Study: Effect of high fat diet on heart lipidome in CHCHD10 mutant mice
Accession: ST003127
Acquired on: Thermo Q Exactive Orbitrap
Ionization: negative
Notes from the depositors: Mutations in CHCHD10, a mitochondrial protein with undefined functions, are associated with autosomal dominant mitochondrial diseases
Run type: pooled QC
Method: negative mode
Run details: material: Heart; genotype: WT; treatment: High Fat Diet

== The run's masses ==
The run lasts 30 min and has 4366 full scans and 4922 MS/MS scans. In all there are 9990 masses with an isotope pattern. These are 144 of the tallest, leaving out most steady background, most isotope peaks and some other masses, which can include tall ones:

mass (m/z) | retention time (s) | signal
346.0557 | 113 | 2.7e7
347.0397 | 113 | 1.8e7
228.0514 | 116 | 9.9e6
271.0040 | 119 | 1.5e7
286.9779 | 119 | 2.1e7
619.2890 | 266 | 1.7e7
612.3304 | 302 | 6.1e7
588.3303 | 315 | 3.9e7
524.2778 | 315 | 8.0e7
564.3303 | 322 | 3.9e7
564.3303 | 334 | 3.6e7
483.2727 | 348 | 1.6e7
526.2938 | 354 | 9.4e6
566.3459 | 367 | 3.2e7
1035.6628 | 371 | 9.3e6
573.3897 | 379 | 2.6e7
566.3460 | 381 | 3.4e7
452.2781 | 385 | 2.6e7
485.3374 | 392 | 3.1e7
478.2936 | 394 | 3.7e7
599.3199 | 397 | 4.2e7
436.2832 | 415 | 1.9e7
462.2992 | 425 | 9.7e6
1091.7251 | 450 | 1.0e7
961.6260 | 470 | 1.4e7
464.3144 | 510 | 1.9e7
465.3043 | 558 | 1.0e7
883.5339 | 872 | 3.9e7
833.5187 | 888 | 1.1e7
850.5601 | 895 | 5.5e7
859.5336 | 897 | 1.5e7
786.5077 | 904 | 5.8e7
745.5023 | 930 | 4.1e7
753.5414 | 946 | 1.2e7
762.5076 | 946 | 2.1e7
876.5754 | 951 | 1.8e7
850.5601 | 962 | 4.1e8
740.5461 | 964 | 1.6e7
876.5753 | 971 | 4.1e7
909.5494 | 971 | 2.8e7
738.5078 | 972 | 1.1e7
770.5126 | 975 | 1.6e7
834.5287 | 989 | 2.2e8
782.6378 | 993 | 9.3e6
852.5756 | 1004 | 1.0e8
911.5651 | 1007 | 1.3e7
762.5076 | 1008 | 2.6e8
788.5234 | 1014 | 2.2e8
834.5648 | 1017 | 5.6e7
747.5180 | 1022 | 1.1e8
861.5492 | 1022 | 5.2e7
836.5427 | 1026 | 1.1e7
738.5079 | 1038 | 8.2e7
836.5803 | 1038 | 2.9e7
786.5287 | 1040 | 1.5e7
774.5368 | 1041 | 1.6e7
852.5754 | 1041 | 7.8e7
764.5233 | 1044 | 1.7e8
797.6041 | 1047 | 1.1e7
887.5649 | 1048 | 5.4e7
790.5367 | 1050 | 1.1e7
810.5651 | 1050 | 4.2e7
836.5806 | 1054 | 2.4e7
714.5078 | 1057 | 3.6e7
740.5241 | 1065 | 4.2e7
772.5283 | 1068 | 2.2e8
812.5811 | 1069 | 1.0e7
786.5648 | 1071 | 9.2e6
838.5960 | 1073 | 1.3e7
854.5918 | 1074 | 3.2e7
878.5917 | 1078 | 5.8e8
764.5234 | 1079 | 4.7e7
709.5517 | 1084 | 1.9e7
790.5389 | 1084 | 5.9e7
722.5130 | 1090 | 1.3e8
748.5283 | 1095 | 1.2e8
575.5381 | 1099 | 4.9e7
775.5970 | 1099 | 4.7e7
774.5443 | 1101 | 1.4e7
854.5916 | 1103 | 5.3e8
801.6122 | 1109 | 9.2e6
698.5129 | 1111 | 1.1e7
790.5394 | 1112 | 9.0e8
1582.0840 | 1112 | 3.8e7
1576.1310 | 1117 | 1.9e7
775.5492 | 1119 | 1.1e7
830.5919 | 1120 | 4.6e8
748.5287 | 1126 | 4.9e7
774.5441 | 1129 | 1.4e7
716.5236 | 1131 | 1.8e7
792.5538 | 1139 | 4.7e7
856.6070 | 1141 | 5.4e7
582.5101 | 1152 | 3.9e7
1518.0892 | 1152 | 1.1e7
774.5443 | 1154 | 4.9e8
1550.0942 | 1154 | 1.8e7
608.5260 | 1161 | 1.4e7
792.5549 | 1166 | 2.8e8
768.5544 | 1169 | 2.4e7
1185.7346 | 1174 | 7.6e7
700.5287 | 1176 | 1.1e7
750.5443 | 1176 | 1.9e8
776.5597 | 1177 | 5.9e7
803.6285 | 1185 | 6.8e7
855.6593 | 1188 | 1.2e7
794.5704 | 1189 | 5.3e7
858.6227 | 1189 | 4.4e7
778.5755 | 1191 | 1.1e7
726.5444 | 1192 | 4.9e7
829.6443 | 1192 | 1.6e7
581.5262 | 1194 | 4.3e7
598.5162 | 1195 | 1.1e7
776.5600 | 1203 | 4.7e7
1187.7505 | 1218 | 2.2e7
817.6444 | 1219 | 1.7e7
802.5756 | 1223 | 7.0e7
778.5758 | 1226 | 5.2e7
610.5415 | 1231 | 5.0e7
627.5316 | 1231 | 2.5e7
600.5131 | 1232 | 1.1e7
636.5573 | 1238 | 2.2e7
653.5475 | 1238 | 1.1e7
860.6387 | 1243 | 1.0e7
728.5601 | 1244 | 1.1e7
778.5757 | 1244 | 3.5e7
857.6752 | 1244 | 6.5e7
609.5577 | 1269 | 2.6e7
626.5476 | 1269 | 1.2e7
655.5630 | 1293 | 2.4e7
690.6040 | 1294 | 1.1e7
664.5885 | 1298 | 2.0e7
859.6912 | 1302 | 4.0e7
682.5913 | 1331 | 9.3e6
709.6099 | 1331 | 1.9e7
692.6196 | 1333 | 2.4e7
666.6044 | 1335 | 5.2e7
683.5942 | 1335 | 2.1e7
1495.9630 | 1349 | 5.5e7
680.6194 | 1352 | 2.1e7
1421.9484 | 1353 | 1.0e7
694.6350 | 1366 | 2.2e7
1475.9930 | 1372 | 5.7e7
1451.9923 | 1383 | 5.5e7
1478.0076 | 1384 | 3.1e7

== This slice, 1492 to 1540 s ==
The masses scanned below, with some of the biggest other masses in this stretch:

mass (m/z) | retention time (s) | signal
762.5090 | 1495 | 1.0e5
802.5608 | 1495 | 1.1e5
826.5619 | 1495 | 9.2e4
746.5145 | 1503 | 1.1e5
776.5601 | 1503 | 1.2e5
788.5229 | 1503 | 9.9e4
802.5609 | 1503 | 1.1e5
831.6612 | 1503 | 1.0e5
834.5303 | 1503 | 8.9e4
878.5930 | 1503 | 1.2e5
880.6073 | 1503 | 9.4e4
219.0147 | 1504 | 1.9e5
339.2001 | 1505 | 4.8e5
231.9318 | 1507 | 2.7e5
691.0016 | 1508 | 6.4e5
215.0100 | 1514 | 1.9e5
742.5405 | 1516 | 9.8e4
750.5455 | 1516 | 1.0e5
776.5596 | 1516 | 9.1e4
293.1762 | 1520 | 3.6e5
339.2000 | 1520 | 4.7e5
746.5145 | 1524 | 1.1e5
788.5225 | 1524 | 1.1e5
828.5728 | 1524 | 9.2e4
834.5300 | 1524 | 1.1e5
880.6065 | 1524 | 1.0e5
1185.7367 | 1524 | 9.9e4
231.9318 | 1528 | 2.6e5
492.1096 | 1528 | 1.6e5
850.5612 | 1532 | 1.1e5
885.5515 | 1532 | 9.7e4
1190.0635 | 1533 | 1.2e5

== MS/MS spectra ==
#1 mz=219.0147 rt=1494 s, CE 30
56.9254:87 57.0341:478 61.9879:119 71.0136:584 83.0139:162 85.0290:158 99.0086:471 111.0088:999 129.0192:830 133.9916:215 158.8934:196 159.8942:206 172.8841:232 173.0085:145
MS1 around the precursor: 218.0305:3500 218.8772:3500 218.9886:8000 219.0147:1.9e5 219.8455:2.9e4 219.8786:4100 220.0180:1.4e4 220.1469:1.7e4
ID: Composition C7H7O8-; not identified further. Confidence 0.99.
Peaks: 57.0341 C3H5O-; 71.0136 C3H3O2-; 83.0139 C4H3O2-; 85.0290 C4H5O2-; 99.0086 C4H3O3-; 111.0088 C5H3O3-; 129.0192 C5H5O4- (loss of C2H2O4); 173.0085 C6H5O6- (loss of CH2O2)

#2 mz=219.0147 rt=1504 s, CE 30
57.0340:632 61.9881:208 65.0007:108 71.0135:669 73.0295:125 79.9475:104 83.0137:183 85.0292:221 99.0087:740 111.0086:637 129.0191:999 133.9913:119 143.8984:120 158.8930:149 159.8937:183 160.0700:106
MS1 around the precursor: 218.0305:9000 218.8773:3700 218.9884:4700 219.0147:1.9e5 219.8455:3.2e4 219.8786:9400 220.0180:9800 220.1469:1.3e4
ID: Composition C7H7O8-; not identified further. Confidence 0.99.
Peaks: 57.0340 C3H5O-; 71.0135 C3H3O2-; 73.0295 C3H5O2-; 83.0137 C4H3O2-; 85.0292 C4H5O2-; 99.0087 C4H3O3-; 111.0086 C5H3O3-; 129.0191 C5H5O4- (loss of C2H2O4)

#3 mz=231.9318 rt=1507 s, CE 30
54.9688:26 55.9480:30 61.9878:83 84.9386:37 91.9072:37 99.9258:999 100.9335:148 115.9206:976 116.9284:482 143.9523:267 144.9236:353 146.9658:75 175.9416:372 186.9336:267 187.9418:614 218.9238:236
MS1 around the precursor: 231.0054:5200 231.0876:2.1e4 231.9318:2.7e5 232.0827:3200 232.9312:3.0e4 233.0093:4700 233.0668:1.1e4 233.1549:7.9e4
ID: Reads as inorganic or metal-containing ion. Confidence 0.80.

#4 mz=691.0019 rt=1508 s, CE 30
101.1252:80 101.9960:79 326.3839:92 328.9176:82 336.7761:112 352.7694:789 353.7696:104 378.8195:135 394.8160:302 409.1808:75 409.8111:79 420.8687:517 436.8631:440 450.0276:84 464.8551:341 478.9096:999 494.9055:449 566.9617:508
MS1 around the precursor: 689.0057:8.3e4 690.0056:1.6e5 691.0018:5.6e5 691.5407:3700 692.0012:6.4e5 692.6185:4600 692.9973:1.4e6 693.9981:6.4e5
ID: Reads as inorganic or metal-containing ion. Confidence 0.80.

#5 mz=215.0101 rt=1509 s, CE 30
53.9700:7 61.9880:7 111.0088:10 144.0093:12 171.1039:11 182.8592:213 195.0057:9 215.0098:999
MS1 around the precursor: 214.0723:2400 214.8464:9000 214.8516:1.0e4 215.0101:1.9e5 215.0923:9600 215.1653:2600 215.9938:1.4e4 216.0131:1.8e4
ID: Reads as inorganic or metal-containing ion. Confidence 0.80.

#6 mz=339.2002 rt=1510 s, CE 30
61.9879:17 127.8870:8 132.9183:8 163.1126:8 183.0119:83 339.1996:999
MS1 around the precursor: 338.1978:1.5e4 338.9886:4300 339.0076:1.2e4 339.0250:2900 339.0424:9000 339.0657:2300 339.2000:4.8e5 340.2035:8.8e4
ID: Formula candidates: C19H31O3S-, score 0.73. Assuming C19H31O3S-: fragment formulas: 183.0119 C8H7O3S-, 163.1126 C11H15O-. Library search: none.

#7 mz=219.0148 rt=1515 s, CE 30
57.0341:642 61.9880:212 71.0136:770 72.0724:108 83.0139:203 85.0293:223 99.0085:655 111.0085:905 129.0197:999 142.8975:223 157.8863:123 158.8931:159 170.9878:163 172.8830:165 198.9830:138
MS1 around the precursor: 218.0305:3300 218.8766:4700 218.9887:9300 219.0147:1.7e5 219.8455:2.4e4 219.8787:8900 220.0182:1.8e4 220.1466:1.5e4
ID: Composition C7H7O8-; not identified further. Confidence 0.99.
Peaks: 57.0341 C3H5O-; 71.0136 C3H3O2-; 83.0139 C4H3O2-; 85.0293 C4H5O2-; 99.0085 C4H3O3-; 111.0085 C5H3O3-; 129.0197 C5H5O4- (loss of C2H2O4)

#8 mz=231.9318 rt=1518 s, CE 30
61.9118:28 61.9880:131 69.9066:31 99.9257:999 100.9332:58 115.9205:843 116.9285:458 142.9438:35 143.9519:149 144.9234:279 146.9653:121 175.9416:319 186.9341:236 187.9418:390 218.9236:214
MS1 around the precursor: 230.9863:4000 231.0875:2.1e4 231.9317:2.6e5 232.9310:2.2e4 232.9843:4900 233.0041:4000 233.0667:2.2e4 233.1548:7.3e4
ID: Reads as inorganic or metal-containing ion. Confidence 0.80.

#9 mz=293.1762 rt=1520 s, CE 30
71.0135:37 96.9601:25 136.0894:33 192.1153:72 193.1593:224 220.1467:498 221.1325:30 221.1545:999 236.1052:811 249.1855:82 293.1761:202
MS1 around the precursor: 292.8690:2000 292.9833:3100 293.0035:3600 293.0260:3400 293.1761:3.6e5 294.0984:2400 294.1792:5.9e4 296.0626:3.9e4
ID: Likely CC(C)(C)C1=CC(O)(CCC(=O)O)C=C(C(C)(C)C)C1=O or a close isomer (C17H26O4, [M-H]-). Confidence 0.83.
Peaks: 193.1593 C13H21O-; 220.1467 C14H20O2-•; 221.1545 C14H21O2- (loss of C3H4O2); 236.1052 C13H16O4-•; 249.1855 C16H25O2- (loss of CO2); 293.1761 C17H25O4- (precursor)
Structure candidates for C17H26O4 [M-H]-, most likely first: 0.46 CC(C)(C)C1=CC(O)(CCC(=O)O)C=C(C(C)(C)C)C1=O; 0.54 none of these

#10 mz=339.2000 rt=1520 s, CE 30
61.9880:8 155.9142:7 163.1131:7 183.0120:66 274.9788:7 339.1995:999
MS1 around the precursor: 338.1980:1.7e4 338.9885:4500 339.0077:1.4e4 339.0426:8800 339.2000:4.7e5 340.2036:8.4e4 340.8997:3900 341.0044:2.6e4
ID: Tentative composition C19H31O3S-. Confidence 0.55.
Peaks: 163.1131 C11H15O-; 183.0120 C8H7O3S-; 339.1995 C19H31O3S- (precursor)

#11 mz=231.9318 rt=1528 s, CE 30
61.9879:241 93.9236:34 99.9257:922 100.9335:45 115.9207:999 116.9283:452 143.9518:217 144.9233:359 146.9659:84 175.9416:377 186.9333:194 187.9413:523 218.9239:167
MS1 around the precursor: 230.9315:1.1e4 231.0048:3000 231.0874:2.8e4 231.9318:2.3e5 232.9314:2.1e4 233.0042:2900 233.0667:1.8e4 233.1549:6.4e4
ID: Reads as inorganic or metal-containing ion. Confidence 0.80.

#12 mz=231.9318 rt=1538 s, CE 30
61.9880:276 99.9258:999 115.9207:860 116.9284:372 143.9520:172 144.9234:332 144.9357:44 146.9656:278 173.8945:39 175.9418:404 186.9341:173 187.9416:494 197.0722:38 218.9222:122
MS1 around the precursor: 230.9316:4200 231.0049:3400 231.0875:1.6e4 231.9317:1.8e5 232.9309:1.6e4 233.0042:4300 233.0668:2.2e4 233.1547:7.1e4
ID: Reads as inorganic or metal-containing ion. Confidence 0.80.

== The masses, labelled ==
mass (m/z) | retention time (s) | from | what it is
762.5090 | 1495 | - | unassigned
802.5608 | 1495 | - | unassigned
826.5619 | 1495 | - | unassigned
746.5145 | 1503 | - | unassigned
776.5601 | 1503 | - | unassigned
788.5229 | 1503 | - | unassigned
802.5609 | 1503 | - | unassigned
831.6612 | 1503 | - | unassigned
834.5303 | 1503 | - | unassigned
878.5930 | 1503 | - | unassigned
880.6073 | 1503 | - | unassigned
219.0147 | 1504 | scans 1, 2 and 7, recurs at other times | C7H7O8- (perhaps background, or a peak's tail)
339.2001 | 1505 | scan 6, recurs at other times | unassigned (perhaps background, or a peak's tail)
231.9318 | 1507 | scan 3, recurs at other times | probably an inorganic or metal-containing ion (perhaps background, or a peak's tail)
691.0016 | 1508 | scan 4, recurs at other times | probably an inorganic or metal-containing ion (perhaps background, or a peak's tail)
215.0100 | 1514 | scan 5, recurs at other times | probably an inorganic or metal-containing ion (perhaps background, or a peak's tail)
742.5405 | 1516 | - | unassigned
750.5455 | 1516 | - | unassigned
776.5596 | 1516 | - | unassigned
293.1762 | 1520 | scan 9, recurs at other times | likely CC(C)(C)C1=CC(O)(CCC(=O)O)C=C(C(C)(C)C)C1=O or an isomer, C17H26O4 [M-H]-, usually a lab contaminant (perhaps background, or a peak's tail)
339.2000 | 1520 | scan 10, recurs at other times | tentatively C19H31O3S- (perhaps background, or a peak's tail)
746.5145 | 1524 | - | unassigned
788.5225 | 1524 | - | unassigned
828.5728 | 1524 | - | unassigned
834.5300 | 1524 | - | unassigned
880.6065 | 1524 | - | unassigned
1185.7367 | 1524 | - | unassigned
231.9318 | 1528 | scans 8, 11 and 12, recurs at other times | probably an inorganic or metal-containing ion (perhaps background, or a peak's tail)
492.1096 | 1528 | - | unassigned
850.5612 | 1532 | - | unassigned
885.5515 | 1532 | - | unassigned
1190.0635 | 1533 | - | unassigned